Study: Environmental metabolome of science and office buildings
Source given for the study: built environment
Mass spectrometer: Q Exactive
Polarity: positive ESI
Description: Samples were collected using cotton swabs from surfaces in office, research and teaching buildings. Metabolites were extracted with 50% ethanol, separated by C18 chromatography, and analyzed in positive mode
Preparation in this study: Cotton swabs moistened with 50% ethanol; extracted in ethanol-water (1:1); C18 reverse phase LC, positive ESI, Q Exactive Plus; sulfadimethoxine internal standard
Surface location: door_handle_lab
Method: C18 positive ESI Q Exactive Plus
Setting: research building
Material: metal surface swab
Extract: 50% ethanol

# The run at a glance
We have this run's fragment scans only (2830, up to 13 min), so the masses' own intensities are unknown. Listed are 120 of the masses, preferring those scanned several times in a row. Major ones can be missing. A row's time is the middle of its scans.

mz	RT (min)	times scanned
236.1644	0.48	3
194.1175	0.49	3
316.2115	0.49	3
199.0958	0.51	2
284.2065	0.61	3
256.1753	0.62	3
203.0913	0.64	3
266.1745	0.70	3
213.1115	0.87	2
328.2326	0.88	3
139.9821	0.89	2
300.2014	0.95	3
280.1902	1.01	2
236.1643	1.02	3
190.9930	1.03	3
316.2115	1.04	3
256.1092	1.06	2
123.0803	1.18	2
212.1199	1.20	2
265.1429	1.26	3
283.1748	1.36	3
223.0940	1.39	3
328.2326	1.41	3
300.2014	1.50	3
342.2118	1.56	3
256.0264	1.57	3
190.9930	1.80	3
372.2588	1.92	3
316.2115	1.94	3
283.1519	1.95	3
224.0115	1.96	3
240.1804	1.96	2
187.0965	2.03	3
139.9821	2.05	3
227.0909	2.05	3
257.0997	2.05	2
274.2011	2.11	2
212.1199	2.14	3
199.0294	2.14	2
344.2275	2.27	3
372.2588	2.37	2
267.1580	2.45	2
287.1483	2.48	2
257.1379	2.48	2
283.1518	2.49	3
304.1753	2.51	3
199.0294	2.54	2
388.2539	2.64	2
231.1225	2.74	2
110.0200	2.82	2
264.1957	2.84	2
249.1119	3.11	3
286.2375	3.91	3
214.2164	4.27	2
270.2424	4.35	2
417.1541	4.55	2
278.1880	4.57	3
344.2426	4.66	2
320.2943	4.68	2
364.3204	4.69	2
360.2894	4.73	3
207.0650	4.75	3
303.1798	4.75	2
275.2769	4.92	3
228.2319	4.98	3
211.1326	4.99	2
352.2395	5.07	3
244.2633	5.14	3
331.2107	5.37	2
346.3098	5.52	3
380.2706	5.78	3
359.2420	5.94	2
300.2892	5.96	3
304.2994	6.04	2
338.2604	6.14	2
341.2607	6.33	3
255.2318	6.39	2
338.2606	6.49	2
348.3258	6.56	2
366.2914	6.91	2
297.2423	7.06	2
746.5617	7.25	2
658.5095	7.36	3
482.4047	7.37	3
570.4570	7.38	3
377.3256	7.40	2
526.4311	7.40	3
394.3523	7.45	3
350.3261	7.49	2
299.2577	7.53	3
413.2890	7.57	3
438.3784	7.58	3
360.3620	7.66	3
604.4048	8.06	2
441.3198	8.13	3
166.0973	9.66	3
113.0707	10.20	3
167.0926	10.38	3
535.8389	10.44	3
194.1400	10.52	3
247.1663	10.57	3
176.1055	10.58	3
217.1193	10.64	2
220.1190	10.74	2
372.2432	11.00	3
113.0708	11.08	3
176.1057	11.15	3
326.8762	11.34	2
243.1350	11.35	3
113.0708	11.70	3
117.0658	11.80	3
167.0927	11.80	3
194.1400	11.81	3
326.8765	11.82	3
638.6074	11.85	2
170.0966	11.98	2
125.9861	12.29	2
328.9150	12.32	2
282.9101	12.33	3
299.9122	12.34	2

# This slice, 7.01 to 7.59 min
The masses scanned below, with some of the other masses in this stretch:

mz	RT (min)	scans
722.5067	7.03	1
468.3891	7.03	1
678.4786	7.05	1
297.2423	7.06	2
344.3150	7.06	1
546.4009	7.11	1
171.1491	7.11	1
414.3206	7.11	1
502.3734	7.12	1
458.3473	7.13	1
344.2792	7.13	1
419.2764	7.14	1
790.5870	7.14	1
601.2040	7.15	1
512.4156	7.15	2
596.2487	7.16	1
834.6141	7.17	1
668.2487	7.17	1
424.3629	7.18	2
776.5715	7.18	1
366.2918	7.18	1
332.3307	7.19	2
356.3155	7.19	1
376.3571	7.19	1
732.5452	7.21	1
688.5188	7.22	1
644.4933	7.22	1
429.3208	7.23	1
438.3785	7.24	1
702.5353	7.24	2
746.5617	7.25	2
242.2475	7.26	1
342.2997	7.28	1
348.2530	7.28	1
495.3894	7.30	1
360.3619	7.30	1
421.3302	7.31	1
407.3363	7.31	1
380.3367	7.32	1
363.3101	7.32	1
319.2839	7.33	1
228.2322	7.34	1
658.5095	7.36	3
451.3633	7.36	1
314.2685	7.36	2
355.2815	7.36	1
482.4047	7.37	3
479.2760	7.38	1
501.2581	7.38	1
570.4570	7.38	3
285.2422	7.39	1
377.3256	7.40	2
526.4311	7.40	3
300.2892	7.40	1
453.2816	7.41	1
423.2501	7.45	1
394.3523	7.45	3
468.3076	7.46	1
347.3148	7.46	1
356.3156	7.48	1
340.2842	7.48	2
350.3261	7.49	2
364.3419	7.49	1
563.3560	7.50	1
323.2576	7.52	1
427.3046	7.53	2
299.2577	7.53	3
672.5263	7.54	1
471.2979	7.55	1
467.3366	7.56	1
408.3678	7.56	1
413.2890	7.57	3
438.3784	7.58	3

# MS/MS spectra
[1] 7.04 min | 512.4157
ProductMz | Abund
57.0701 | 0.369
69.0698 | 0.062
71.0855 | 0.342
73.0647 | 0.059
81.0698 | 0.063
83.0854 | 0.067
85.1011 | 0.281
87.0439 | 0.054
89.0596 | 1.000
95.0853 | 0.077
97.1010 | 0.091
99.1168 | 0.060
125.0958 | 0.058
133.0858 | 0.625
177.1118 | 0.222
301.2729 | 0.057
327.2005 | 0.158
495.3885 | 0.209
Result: Tentatively Dodecylheptaglycol, CCCCCCCCCCCCOCCOCCOCCOCCOCCOCCOCCO or a related isomer (C26H54O8, [M+NH4]+). Confidence 0.52.
Peak formulas, by exact mass:
- 57.0701: C4H9+
- 69.0698: C5H9+
- 71.0855: C5H11+
- 73.0647: C4H9O+
- 81.0698: C6H9+
- 83.0854: C6H11+
- 85.1011: C6H13+
- 87.0439: C4H7O2+
- 89.0596: C4H9O2+
- 95.0853: C7H11+
- 97.1010: C7H13+
- 99.1168: C7H15+
- 125.0958: C8H13O+
- 133.0858: C6H13O3+
- 177.1118: C8H17O4+
- 327.2005: C14H31O8+
- 495.3885: C26H55O8+ loss of NH3

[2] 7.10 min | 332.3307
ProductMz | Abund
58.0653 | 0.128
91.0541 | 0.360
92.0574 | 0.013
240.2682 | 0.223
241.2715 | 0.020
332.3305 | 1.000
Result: Likely Benzyl-dimethyl-tetradecylammonium, CCCCCCCCCCCCCC[N+](C)(C)Cc1ccccc1 or a close isomer (C23H42N, [M]+). Confidence 0.84.
Peak formulas, by exact mass:
- 58.0653: C3H8N+
- 91.0541: C7H7+
- 240.2682: C16H34N+ loss of C7H8
- 332.3305: C23H42N+ precursor

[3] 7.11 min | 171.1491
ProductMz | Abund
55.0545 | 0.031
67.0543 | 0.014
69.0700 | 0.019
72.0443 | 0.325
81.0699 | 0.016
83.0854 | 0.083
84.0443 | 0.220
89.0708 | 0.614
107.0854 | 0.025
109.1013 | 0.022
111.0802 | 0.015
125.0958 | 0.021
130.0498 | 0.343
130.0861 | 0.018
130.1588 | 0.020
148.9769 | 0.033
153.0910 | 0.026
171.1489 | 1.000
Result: Ion C9H19N2O+, likely [M+H]+ of C9H18N2O; structure open. Confidence 0.92.
Peak formulas, by exact mass:
- 55.0545: C4H7+
- 72.0443: C3H6NO+ loss of C6H13N
- 83.0854: C6H11+ loss of C3H8N2O
- 84.0443: C4H6NO+ loss of C5H13N
- 89.0708: C3H9N2O+ loss of C6H10
- 107.0854: C8H11+
- 171.1489: C9H19N2O+ precursor
Candidates for C9H18N2O [M+H]+, with the chance of each:
- 3-Cyclohexyl-1,1-dimethylurea, CN(C)C(=O)NC1CCCCC1: 14%
- something else: 86%

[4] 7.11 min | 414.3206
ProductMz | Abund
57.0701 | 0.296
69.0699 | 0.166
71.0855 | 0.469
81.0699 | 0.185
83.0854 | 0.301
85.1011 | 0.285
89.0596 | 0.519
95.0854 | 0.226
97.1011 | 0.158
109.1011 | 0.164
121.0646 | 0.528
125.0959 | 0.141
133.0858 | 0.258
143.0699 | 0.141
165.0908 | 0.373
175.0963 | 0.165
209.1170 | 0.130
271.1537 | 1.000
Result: Ion C23H44NO5+, likely [M+NH4]+ of C23H40O5; structure open. Confidence 0.94.
Peak formulas, by exact mass:
- 57.0701: C4H9+
- 69.0699: C5H9+
- 71.0855: C5H11+
- 81.0699: C6H9+
- 83.0854: C6H11+
- 85.1011: C6H13+
- 95.0854: C7H11+
- 97.1011: C7H13+
- 109.1011: C8H13+
- 121.0646: C8H9O+
- 125.0959: C8H13O+
- 143.0699: C7H11O3+
- 165.0908: C10H13O2+
- 175.0963: C8H15O4+
- 209.1170: C12H17O3+
- 271.1537: C14H23O5+

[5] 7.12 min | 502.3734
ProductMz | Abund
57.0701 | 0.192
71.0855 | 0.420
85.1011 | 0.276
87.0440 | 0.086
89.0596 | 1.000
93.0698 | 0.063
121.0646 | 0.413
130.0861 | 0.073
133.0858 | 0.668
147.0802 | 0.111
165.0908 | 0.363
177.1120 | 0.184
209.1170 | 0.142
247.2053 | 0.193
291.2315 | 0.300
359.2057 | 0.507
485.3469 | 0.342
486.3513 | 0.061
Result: The ion is C27H52NO7+. Confidence 1.00.
Peak formulas, by exact mass:
- 57.0701: C4H9+
- 71.0855: C5H11+
- 85.1011: C6H13+
- 87.0440: C4H7O2+
- 93.0698: C7H9+
- 121.0646: C8H9O+
- 147.0802: C10H11O+
- 165.0908: C10H13O2+
- 209.1170: C12H17O3+
- 247.2053: C17H27O+
- 359.2057: C18H31O7+
- 485.3469: C27H49O7+ loss of NH3

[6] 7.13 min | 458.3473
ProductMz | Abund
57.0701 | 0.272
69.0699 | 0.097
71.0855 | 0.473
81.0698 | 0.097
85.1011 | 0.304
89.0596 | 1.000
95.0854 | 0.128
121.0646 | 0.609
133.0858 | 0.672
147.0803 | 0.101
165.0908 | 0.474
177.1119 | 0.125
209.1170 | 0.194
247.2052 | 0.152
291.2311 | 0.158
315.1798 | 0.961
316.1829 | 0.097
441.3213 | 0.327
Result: The ion is C25H48NO6+. Confidence 1.00. Class: Benzene and substituted derivatives.
Peak formulas, by exact mass:
- 57.0701: C4H9+
- 69.0699: C5H9+
- 71.0855: C5H11+
- 81.0698: C6H9+
- 85.1011: C6H13+
- 95.0854: C7H11+
- 121.0646: C8H9O+
- 147.0803: C10H11O+
- 165.0908: C10H13O2+
- 209.1170: C12H17O3+
- 247.2052: C17H27O+
- 315.1798: C16H27O6+
- 441.3213: C25H45O6+ loss of NH3

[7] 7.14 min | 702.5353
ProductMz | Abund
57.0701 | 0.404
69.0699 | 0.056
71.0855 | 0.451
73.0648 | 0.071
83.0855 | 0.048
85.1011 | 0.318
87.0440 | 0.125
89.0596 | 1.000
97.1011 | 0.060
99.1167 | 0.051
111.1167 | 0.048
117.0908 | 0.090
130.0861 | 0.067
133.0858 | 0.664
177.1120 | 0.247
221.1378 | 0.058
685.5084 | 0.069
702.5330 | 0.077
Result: Ion C35H76NO12+, likely [M+NH4]+ of C35H72O12; structure open. Confidence 0.95. Class: Organooxygen compounds.
Peak formulas, by exact mass:
- 57.0701: C4H9+
- 69.0699: C5H9+
- 71.0855: C5H11+
- 73.0648: C4H9O+
- 83.0855: C6H11+
- 85.1011: C6H13+
- 87.0440: C4H7O2+
- 89.0596: C4H9O2+
- 97.1011: C7H13+
- 99.1167: C7H15+
- 111.1167: C8H15+
- 117.0908: C6H13O2+
- 133.0858: C6H13O3+
- 177.1120: C8H17O4+
- 221.1378: C10H21O5+
- 685.5084: C35H73O12+ loss of NH3
- 702.5330: C35H76NO12+ precursor

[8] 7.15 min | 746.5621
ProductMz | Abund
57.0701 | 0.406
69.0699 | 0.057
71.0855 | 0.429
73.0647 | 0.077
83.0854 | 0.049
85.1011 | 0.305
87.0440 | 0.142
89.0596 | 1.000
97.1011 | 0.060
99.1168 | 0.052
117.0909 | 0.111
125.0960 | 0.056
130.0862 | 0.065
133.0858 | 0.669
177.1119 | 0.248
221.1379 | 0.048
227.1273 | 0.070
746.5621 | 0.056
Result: Ion C37H80NO13+, likely [M+NH4]+ of C37H76O13; structure open. Confidence 0.96.
Peak formulas, by exact mass:
- 57.0701: C4H9+
- 69.0699: C5H9+
- 71.0855: C5H11+
- 73.0647: C4H9O+
- 83.0854: C6H11+
- 85.1011: C6H13+
- 87.0440: C4H7O2+
- 89.0596: C4H9O2+
- 97.1011: C7H13+
- 99.1168: C7H15+
- 117.0909: C6H13O2+
- 125.0960: C8H13O+
- 133.0858: C6H13O3+
- 177.1119: C8H17O4+
- 221.1379: C10H21O5+
- 227.1273: C12H19O4+
- 746.5621: C37H80NO13+ precursor

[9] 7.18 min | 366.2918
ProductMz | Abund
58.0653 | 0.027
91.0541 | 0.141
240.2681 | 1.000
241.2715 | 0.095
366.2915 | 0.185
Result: The ion is C23H41ClN+. Confidence 1.00.
Peak formulas, by exact mass:
- 91.0541: C7H7+
- 240.2681: C16H34N+
- 366.2915: C23H41ClN+ precursor
Candidates for C23H41ClN [M]+, with the chance of each:
- CCCCCCCCCCCCCC[N+](C)(CCl)Cc1ccccc1 (in silico): 14%
- CCCCCCCCCCCCCC[N+](C)(C)C(Cl)c1ccccc1 (in silico): 4%
- something else: 82%

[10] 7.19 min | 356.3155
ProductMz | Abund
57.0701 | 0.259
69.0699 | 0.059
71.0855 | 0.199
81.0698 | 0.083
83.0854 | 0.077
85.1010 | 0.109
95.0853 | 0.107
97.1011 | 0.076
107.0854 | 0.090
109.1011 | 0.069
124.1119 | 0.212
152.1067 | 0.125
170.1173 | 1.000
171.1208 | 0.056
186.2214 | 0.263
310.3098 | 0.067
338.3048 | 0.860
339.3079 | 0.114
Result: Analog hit: a known compound | CCCCCCCCCCCCNCCCCCC(=O)O | [M+H]+ | delta +56.0262 | +C3H4O. Ion C21H42NO3+, neutral C21H41NO3. Treat the relationship as a lead only.
Peak formulas, by exact mass:
- 57.0701: C4H9+
- 69.0699: C5H9+
- 71.0855: C5H11+
- 85.1010: C6H13+
- 152.1067: C9H14NO+
- 170.1173: C9H16NO2+
- 186.2214: C12H28N+
- 338.3048: C21H40NO2+ loss of H2O

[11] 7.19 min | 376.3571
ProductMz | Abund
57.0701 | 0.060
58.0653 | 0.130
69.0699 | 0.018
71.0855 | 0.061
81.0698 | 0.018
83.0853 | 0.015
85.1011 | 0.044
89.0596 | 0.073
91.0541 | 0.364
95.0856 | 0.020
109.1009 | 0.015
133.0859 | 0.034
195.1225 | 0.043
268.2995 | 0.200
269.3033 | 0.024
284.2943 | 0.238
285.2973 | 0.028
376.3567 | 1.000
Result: The ion is C25H46NO+. Confidence 1.00. Class: Benzene and substituted derivatives.
Peak formulas, by exact mass:
- 57.0701: C4H9+
- 58.0653: C3H8N+
- 69.0699: C5H9+
- 71.0855: C5H11+
- 81.0698: C6H9+
- 83.0853: C6H11+
- 85.1011: C6H13+
- 91.0541: C7H7+
- 95.0856: C7H11+
- 109.1009: C8H13+
- 268.2995: C18H38N+
- 284.2943: C18H38NO+ loss of C7H8
- 376.3567: C25H46NO+ precursor
Candidates for C25H46NO [M]+, with the chance of each:
- CCCCCCCCCCCCCCCC(O)[N+](C)(C)Cc1ccccc1 (in silico): 9%
- CCCCCCCCCCCCC(O)CCC[N+](C)(C)Cc1ccccc1 (in silico): 5%
- benzyl-(2-hydroxyhexadecan-3-yl)-dimethylazanium, CCCCCCCCCCCCCC(C(C)O)[N+](C)(C)Cc1ccccc1: 4%
- benzyl-(2-hydroxyhexadecyl)-dimethylazanium, CCCCCCCCCCCCCCC(O)C[N+](C)(C)Cc1ccccc1: 3%
- something else: 79%

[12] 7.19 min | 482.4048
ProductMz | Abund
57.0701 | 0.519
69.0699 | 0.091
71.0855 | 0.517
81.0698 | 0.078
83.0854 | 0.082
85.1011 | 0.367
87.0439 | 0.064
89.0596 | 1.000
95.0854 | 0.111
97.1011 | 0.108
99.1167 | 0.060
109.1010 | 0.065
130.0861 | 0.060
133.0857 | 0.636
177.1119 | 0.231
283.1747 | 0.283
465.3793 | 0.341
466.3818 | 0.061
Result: Ion C25H56NO7+, likely [M+NH4]+ of C25H52O7; structure open. Confidence 0.97.
Peak formulas, by exact mass:
- 57.0701: C4H9+
- 69.0699: C5H9+
- 71.0855: C5H11+
- 81.0698: C6H9+
- 83.0854: C6H11+
- 85.1011: C6H13+
- 87.0439: C4H7O2+
- 95.0854: C7H11+
- 97.1011: C7H13+
- 99.1167: C7H15+
- 109.1010: C8H13+
- 283.1747: C12H27O7+
- 465.3793: C25H53O7+ loss of NH3

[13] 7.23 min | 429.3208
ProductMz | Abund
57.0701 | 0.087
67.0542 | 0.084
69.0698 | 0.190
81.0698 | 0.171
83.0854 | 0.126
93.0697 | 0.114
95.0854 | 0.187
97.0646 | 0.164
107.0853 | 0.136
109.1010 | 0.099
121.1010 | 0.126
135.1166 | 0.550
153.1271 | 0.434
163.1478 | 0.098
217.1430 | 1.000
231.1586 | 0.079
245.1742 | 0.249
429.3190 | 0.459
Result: Ion C24H45O6+, likely [M+H]+ of C24H44O6; structure open. Confidence 0.98. Class: Fatty Acyls.
Peak formulas, by exact mass:
- 57.0701: C4H9+
- 67.0542: C5H7+
- 69.0698: C5H9+
- 81.0698: C6H9+
- 83.0854: C6H11+
- 93.0697: C7H9+
- 95.0854: C7H11+
- 97.0646: C6H9O+
- 107.0853: C8H11+
- 109.1010: C8H13+
- 121.1010: C9H13+
- 135.1166: C10H15+
- 153.1271: C10H17O+
- 163.1478: C12H19+
- 217.1430: C11H21O4+
- 231.1586: C12H23O4+
- 245.1742: C13H25O4+
- 429.3190: C24H45O6+ precursor
Candidates for C24H44O6 [M+H]+, with the chance of each:
- O=C(O)CCCCCCCCCCCCOC(=O)CCCCCCCCCC(=O)O (in silico): 10%
- something else: 90%

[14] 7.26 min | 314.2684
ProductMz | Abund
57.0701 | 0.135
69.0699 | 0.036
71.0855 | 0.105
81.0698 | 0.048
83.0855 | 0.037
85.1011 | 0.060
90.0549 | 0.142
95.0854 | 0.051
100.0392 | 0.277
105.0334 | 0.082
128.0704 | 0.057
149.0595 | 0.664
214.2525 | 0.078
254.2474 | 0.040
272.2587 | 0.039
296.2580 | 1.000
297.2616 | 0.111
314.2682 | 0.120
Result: Ion C18H36NO3+, likely [M+H]+ of C18H35NO3; structure open. Confidence 0.92.
Peak formulas, by exact mass:
- 57.0701: C4H9+
- 71.0855: C5H11+
- 81.0698: C6H9+
- 85.1011: C6H13+
- 90.0549: C3H8NO2+
- 95.0854: C7H11+
- 100.0392: C4H6NO2+
- 105.0334: C7H5O+
- 128.0704: C6H10NO2+
- 214.2525: C14H32N+
- 254.2474: C16H32NO+ loss of C2H4O2
- 296.2580: C18H34NO2+ loss of H2O
- 314.2682: C18H36NO3+ precursor
Candidates for C18H35NO3 [M+H]+, with the chance of each:
- 4-oxo-4-(tetradecylamino)butanoic acid, CCCCCCCCCCCCCCNC(=O)CCC(=O)O: 16%
- something else: 84%

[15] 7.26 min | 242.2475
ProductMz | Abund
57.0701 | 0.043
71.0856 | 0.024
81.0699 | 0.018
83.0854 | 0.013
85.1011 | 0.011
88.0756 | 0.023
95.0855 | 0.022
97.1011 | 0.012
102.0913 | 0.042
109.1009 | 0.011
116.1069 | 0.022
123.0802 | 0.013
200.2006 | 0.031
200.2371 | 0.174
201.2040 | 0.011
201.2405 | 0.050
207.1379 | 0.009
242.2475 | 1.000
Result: Ion C15H32NO+, likely [M+H]+ of C15H31NO; structure open. Confidence 0.85.
Peak formulas, by exact mass:
- 57.0701: C4H9+
- 71.0856: C5H11+
- 81.0699: C6H9+
- 83.0854: C6H11+
- 85.1011: C6H13+
- 88.0756: C4H10NO+
- 95.0855: C7H11+
- 97.1011: C7H13+
- 102.0913: C5H12NO+
- 109.1009: C8H13+
- 116.1069: C6H14NO+
- 200.2006: C12H26NO+ loss of C3H6
- 200.2371: C13H30N+ loss of C2H2O
- 242.2475: C15H32NO+ precursor

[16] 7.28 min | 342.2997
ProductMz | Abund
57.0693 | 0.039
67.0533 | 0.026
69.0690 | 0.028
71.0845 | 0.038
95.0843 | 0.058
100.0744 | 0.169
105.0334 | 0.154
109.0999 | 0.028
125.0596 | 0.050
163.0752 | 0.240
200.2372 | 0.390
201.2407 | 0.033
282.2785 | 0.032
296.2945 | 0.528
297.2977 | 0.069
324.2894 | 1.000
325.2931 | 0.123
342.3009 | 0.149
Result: Ion C20H40NO3+, likely [M+H]+ of C20H39NO3; structure open. Confidence 0.95. Class: Fatty Acyls.
Peak formulas, by exact mass:
- 105.0334: C7H5O+
- 125.0596: C7H9O2+
- 200.2372: C13H30N+
- 296.2945: C19H38NO+ loss of CH2O2
- 324.2894: C20H38NO2+ loss of H2O
- 342.3009: C20H40NO3+ precursor

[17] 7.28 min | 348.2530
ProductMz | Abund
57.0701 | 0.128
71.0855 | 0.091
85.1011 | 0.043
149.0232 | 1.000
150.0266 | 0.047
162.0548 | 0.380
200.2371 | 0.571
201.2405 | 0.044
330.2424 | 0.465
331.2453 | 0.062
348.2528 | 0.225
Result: The ion is C21H34NO3+. Confidence 1.00. Class: Benzene and substituted derivatives.
Peak formulas, by exact mass:
- 57.0701: C4H9+
- 71.0855: C5H11+
- 85.1011: C6H13+
- 149.0232: C8H5O3+
- 162.0548: C9H8NO2+
- 200.2371: C13H30N+
- 330.2424: C21H32NO2+ loss of H2O
- 348.2528: C21H34NO3+ precursor

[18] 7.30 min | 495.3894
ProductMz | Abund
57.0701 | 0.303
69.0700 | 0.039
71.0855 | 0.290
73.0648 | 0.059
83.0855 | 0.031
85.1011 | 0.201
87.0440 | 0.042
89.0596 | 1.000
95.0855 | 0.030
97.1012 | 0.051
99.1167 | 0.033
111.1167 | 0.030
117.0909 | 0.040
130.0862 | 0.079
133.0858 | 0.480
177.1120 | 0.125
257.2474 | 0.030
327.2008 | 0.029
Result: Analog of Laureth-5 (CCCCCCCCCCCCOCCOCCOCCOCCOCCO); mass difference +88.0524, +C4H8O2. That gives C26H54O8 ([M+H]+). The scaffold is a hypothesis.
Peak formulas, by exact mass:
- 57.0701: C4H9+
- 69.0700: C5H9+
- 71.0855: C5H11+
- 73.0648: C4H9O+
- 83.0855: C6H11+
- 85.1011: C6H13+
- 87.0440: C4H7O2+
- 89.0596: C4H9O2+
- 97.1012: C7H13+
- 99.1167: C7H15+
- 111.1167: C8H15+
- 133.0858: C6H13O3+
- 177.1120: C8H17O4+
- 257.2474: C16H33O2+
- 327.2008: C14H31O8+

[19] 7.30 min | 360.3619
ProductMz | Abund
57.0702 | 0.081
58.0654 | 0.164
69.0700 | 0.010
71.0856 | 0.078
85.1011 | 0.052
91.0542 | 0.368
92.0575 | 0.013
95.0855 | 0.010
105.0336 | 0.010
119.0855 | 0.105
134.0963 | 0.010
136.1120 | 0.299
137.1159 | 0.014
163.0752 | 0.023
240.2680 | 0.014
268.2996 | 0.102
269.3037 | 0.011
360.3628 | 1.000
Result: The ion is C25H46N+. Confidence 1.00.
Peak formulas, by exact mass:
- 57.0702: C4H9+
- 58.0654: C3H8N+
- 71.0856: C5H11+
- 85.1011: C6H13+
- 91.0542: C7H7+
- 119.0855: C9H11+
- 136.1120: C9H14N+
- 268.2996: C18H38N+ loss of C7H8
- 360.3628: C25H46N+ precursor

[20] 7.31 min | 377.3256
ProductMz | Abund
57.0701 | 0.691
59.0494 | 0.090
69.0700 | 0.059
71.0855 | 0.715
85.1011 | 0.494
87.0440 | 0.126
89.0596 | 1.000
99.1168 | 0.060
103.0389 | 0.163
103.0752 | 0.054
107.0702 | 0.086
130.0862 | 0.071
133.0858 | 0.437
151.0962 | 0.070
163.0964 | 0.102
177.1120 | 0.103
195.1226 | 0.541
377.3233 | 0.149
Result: The ion is C21H45O5+. Confidence 1.00.
Peak formulas, by exact mass:
- 57.0701: C4H9+
- 59.0494: C3H7O+
- 69.0700: C5H9+
- 71.0855: C5H11+
- 85.1011: C6H13+
- 87.0440: C4H7O2+
- 99.1168: C7H15+
- 103.0389: C4H7O3+
- 103.0752: C5H11O2+
- 107.0702: C4H11O3+
- 151.0962: C6H15O4+
- 163.0964: C7H15O4+
- 195.1226: C8H19O5+
- 377.3233: C21H45O5+ precursor

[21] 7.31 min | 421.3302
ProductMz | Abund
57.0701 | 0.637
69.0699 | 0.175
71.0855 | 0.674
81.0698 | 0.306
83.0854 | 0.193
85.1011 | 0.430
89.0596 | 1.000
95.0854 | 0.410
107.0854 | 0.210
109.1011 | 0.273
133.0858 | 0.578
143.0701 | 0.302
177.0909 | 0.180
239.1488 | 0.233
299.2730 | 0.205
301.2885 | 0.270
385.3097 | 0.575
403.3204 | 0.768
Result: Tentative composition C26H45O4+. Confidence 0.87.
Peak formulas, by exact mass:
- 57.0701: C4H9+
- 69.0699: C5H9+
- 71.0855: C5H11+
- 81.0698: C6H9+
- 83.0854: C6H11+
- 85.1011: C6H13+
- 95.0854: C7H11+
- 107.0854: C8H11+
- 109.1011: C8H13+
- 143.0701: C7H11O3+
- 177.0909: C11H13O2+
- 299.2730: C22H35+
- 301.2885: C22H37+
- 385.3097: C26H41O2+ loss of 2 H2O
- 403.3204: C26H43O3+ loss of H2O

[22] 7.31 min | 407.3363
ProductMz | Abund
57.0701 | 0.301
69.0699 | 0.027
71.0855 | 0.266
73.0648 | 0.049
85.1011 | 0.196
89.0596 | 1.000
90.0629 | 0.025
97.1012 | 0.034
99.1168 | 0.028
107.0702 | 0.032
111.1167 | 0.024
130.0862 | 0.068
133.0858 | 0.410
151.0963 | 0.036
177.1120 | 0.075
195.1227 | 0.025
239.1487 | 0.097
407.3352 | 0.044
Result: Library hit: Laureth-5; C22H46O6; [M+H]+; CCCCCCCCCCCCOCCOCCOCCOCCOCCO. Chain, branch and double-bond positions are not determined.
Peak formulas, by exact mass:
- 57.0701: C4H9+
- 69.0699: C5H9+
- 71.0855: C5H11+
- 73.0648: C4H9O+
- 85.1011: C6H13+
- 97.1012: C7H13+
- 99.1168: C7H15+
- 111.1167: C8H15+
- 151.0963: C6H15O4+
- 195.1227: C8H19O5+
- 239.1487: C10H23O6+
- 407.3352: C22H47O6+ precursor

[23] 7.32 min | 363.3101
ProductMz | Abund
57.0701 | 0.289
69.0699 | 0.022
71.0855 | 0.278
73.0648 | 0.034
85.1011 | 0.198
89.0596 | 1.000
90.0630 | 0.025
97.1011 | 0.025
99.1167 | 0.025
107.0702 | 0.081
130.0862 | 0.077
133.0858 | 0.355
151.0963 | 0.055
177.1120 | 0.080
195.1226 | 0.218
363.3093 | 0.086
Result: [M+H]+, C20H42O5, CCCCCCCCCCCCOCCOCCOCCOCCO, 3,6,9,12-Tetraoxatetracosan-1-ol [level 2] Chain isomers are possible.
Peak formulas, by exact mass:
- 57.0701: C4H9+
- 69.0699: C5H9+
- 71.0855: C5H11+
- 73.0648: C4H9O+
- 85.1011: C6H13+
- 97.1011: C7H13+
- 99.1167: C7H15+
- 107.0702: C4H11O3+
- 151.0963: C6H15O4+
- 195.1226: C8H19O5+
- 363.3093: C20H43O5+ precursor

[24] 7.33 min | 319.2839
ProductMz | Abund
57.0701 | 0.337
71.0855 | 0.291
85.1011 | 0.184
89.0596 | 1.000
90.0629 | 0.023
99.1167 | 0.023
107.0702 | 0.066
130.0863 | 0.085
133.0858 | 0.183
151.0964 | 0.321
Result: Putatively Triethylene Glycol Monododecyl Ether (C18H38O4, [M+H]+): O(CCO)CCOCCOCCCCCCCCCCCC Chain isomers are possible.
Peak formulas, by exact mass:
- 57.0701: C4H9+
- 71.0855: C5H11+
- 85.1011: C6H13+
- 99.1167: C7H15+
- 107.0702: C4H11O3+
- 151.0964: C6H15O4+

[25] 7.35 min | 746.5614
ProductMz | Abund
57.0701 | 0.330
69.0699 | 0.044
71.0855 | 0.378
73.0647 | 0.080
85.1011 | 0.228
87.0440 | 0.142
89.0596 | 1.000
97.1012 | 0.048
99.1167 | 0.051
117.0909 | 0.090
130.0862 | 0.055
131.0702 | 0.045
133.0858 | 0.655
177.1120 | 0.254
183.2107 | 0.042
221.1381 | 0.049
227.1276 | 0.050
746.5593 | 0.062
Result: Ion C37H80NO13+, likely [M+NH4]+ of C37H76O13; structure open. Confidence 0.96.
Peak formulas, by exact mass:
- 57.0701: C4H9+
- 69.0699: C5H9+
- 71.0855: C5H11+
- 73.0647: C4H9O+
- 85.1011: C6H13+
- 87.0440: C4H7O2+
- 89.0596: C4H9O2+
- 97.1012: C7H13+
- 99.1167: C7H15+
- 117.0909: C6H13O2+
- 131.0702: C6H11O3+
- 133.0858: C6H13O3+
- 177.1120: C8H17O4+
- 183.2107: C13H27+
- 221.1381: C10H21O5+
- 227.1276: C12H19O4+
- 746.5593: C37H80NO13+ precursor

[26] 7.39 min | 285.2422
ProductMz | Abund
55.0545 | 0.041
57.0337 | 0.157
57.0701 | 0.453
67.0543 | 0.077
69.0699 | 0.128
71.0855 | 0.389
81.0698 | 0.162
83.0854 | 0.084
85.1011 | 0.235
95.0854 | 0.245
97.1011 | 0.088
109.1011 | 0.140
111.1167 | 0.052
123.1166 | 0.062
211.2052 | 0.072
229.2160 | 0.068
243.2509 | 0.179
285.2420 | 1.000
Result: The ion is C17H33O3+. Confidence 1.00. Class: Glycerolipids.
Peak formulas, by exact mass:
- 55.0545: C4H7+
- 57.0337: C3H5O+
- 57.0701: C4H9+
- 67.0543: C5H7+
- 69.0699: C5H9+
- 71.0855: C5H11+
- 81.0698: C6H9+
- 83.0854: C6H11+
- 85.1011: C6H13+
- 95.0854: C7H11+
- 97.1011: C7H13+
- 109.1011: C8H13+
- 111.1167: C8H15+
- 123.1166: C9H15+
- 211.2052: C14H27O+ loss of C3H6O2
- 229.2160: C14H29O2+ loss of C3H4O
- 285.2420: C17H33O3+ precursor

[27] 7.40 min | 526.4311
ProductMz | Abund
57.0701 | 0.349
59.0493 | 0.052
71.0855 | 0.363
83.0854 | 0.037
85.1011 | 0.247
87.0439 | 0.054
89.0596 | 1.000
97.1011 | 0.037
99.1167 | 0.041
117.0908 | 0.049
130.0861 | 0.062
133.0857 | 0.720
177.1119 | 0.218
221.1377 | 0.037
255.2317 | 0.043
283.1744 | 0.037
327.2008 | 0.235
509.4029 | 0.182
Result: Tentatively CCCCCCCCCCCCCOCCOCCOCCOCCOCCOCCOCCO or a related isomer (C27H56O8, [M+NH4]+). Confidence 0.68.
Peak formulas, by exact mass:
- 57.0701: C4H9+
- 59.0493: C3H7O+
- 71.0855: C5H11+
- 85.1011: C6H13+
- 87.0439: C4H7O2+
- 99.1167: C7H15+
- 117.0908: C6H13O2+
- 255.2317: C16H31O2+
- 327.2008: C14H31O8+
- 509.4029: C27H57O8+ loss of NH3

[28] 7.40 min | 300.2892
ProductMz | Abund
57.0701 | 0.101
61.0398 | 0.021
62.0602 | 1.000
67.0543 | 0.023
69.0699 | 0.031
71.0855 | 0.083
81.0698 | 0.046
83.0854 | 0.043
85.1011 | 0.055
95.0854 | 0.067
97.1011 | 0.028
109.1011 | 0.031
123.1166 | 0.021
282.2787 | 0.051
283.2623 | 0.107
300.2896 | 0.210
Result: Neutral formula C18H37NO2 ([M+H]+); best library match Palmitoylethanolamide, SMILES CCCCCCCCCCCCCCCC(=O)NCCO. The spectrum does not place double bonds or branches.
Peak formulas, by exact mass:
- 57.0701: C4H9+
- 62.0602: C2H8NO+
- 67.0543: C5H7+
- 69.0699: C5H9+
- 71.0855: C5H11+
- 81.0698: C6H9+
- 83.0854: C6H11+
- 85.1011: C6H13+
- 95.0854: C7H11+
- 97.1011: C7H13+
- 109.1011: C8H13+
- 123.1166: C9H15+
- 282.2787: C18H36NO+ loss of H2O
- 283.2623: C18H35O2+ loss of NH3
- 300.2896: C18H38NO2+ precursor

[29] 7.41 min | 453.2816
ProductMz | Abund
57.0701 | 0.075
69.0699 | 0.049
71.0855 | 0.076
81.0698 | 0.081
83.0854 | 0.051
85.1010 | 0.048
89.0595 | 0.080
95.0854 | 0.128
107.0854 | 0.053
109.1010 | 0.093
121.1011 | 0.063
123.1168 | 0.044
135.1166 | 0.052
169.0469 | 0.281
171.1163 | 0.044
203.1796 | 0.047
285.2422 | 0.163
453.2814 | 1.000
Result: Tentative composition C23H42NaO7+.
Peak formulas, by exact mass:
- 57.0701: C4H9+
- 69.0699: C5H9+
- 71.0855: C5H11+
- 81.0698: C6H9+
- 83.0854: C6H11+
- 85.1010: C6H13+
- 89.0595: C4H9O2+
- 95.0854: C7H11+
- 107.0854: C8H11+
- 109.1010: C8H13+
- 121.1011: C9H13+
- 123.1168: C9H15+
- 135.1166: C10H15+
- 169.0469: C6H10NaO4+
- 171.1163: C13H15+
- 203.1796: C15H23+
- 285.2422: C17H33O3+
- 453.2814: C23H42NaO7+ precursor

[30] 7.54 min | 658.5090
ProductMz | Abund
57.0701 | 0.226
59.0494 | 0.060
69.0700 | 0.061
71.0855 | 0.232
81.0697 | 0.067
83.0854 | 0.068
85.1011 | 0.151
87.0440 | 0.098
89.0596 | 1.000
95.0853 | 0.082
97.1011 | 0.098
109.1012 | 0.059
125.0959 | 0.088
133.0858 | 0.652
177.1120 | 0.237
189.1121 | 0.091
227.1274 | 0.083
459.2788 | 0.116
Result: The ion is C33H72NO11+. Confidence 1.00. Class: Organooxygen compounds.
Peak formulas, by exact mass:
- 57.0701: C4H9+
- 59.0494: C3H7O+
- 69.0700: C5H9+
- 71.0855: C5H11+
- 81.0697: C6H9+
- 83.0854: C6H11+
- 85.1011: C6H13+
- 87.0440: C4H7O2+
- 89.0596: C4H9O2+
- 95.0853: C7H11+
- 97.1011: C7H13+
- 109.1012: C8H13+
- 125.0959: C8H13O+
- 133.0858: C6H13O3+
- 177.1120: C8H17O4+
- 189.1121: C9H17O4+
- 227.1274: C12H19O4+
- 459.2788: C20H43O11+

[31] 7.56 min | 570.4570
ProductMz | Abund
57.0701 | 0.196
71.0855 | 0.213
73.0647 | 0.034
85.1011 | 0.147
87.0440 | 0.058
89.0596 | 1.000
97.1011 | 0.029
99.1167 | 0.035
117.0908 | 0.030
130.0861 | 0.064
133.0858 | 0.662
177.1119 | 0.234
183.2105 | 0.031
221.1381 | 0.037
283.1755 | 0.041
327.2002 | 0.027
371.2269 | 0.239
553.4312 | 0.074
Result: The ion is C29H64NO9+. Confidence 1.00.
Peak formulas, by exact mass:
- 57.0701: C4H9+
- 71.0855: C5H11+
- 85.1011: C6H13+
- 87.0440: C4H7O2+
- 89.0596: C4H9O2+
- 133.0858: C6H13O3+
- 177.1119: C8H17O4+
- 283.1755: C12H27O7+
- 371.2269: C16H35O9+
- 553.4312: C29H61O9+ loss of NH3

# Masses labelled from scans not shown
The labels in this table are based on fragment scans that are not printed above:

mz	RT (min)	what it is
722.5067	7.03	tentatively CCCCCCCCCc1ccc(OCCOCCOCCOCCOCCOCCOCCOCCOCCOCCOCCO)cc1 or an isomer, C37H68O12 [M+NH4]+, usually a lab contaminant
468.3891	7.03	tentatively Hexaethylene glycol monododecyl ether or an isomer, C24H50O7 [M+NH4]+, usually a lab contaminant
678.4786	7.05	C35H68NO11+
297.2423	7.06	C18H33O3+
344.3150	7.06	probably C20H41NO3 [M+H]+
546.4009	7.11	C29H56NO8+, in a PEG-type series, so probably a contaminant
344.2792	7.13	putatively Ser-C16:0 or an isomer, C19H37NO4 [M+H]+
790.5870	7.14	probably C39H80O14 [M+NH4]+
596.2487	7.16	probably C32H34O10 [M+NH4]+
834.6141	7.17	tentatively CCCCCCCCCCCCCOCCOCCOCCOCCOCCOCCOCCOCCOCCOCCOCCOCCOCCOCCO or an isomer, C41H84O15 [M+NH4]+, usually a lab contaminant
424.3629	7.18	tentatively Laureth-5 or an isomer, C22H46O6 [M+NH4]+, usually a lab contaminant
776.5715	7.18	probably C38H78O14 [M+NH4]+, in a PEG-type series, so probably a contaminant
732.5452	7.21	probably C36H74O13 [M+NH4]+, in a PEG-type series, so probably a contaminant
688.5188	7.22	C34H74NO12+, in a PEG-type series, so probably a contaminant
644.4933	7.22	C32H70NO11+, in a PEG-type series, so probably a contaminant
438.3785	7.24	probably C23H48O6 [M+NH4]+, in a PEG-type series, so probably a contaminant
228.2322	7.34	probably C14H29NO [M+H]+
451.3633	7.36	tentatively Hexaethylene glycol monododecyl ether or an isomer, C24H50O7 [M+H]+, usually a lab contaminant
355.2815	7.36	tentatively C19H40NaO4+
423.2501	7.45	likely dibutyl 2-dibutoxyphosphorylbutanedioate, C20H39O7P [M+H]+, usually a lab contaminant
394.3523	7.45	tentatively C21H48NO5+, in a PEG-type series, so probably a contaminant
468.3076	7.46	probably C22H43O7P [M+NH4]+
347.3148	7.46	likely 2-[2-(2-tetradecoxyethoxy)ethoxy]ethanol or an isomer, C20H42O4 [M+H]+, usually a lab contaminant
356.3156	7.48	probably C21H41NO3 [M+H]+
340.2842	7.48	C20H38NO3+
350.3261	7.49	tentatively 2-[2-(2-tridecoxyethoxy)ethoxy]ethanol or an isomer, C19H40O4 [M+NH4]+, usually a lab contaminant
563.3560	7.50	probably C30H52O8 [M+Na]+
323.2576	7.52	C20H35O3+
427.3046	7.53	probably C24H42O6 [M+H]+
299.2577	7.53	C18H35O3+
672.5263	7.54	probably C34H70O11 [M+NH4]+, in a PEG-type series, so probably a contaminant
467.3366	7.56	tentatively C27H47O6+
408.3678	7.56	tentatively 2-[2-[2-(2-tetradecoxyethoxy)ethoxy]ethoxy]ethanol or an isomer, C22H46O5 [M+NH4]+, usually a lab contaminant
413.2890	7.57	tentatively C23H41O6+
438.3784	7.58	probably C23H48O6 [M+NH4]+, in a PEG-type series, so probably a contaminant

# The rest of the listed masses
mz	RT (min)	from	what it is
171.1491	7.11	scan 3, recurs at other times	probably C9H18N2O [M+H]+ (perhaps background, or a peak's tail)
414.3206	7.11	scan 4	probably C23H40O5 [M+NH4]+, in a PEG-type series, so probably a contaminant
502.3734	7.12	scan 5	C27H52NO7+, in a PEG-type series, so probably a contaminant
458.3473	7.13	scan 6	C25H48NO6+, in a PEG-type series, so probably a contaminant
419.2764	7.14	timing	probably [M+Na]+ of the molecule that gives 414.3206 (C23H40O5), in a PEG-type series, so probably a contaminant
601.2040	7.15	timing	probably [M+Na]+ of the molecule that gives 596.2487 (C32H34O10)
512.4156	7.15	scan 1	tentatively Dodecylheptaglycol or an isomer, C26H54O8 [M+NH4]+, usually a lab contaminant
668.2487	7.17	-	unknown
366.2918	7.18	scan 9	C23H41ClN+
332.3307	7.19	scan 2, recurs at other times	likely Benzyl-dimethyl-tetradecylammonium or an isomer, C23H42N [M]+, usually a lab contaminant (perhaps background, or a peak's tail)
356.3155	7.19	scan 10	probably C21H41NO3 [M+H]+
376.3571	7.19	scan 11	C25H46NO+
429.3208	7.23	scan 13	probably C24H44O6 [M+H]+
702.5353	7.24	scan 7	probably C35H72O12 [M+NH4]+
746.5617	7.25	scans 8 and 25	probably C37H76O13 [M+NH4]+
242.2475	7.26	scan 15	probably C15H31NO [M+H]+
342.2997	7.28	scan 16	probably C20H39NO3 [M+H]+
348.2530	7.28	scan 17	C21H34NO3+
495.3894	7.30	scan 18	probably C26H54O8 [M+H]+
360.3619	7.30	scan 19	C25H46N+
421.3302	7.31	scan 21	tentatively C26H45O4+
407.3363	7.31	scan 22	putatively Laureth-5 or an isomer, C22H46O6 [M+H]+, usually a lab contaminant
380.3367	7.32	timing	probably [M+NH4]+ of the molecule that gives 363.3101 (putatively 3,6,9,12-Tetraoxatetracosan-1-ol or an isomer), usually a lab contaminant
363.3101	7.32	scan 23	putatively 3,6,9,12-Tetraoxatetracosan-1-ol or an isomer, C20H42O5 [M+H]+, usually a lab contaminant
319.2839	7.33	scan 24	putatively Triethylene Glycol Monododecyl Ether or an isomer, C18H38O4 [M+H]+, usually a lab contaminant
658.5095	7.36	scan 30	C33H72NO11+
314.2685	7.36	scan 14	probably C18H35NO3 [M+H]+
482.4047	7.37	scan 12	probably C25H52O7 [M+NH4]+, in a PEG-type series, so probably a contaminant
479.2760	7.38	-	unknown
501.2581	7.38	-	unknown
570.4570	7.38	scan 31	C29H64NO9+, in a PEG-type series, so probably a contaminant
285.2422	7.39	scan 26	C17H33O3+
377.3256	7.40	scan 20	C21H45O5+
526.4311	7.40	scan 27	tentatively CCCCCCCCCCCCCOCCOCCOCCOCCOCCOCCOCCO or an isomer, C27H56O8 [M+NH4]+, usually a lab contaminant
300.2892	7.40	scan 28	putatively Palmitoylethanolamide or an isomer, C18H37NO2 [M+H]+
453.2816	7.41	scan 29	tentatively C23H42NaO7+
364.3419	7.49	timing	probably [M+NH4]+ of the molecule that gives 347.3148 (likely 2-[2-(2-tetradecoxyethoxy)ethoxy]ethanol or an isomer), usually a lab contaminant
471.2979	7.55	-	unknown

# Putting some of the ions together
- At 7.11 min, 2 masses probably come from one molecule, C23H40O5, in a PEG-type series, so probably a contaminant: 414.3206 [M+NH4]+ and 419.2764 [M+Na]+.
- At 7.16 min, 2 masses probably come from one molecule, C32H34O10: 596.2487 [M+NH4]+ and 601.2040 [M+Na]+.
- At 7.32 min, 2 masses probably come from one molecule, putatively 3,6,9,12-Tetraoxatetracosan-1-ol or an isomer (C20H42O5), usually a lab contaminant: 363.3101 [M+H]+ and 380.3367 [M+NH4]+.
- At 7.46 min, 2 masses probably come from one molecule, likely 2-[2-(2-tetradecoxyethoxy)ethoxy]ethanol or an isomer (C20H42O4), usually a lab contaminant: 347.3148 [M+H]+ and 364.3419 [M+NH4]+.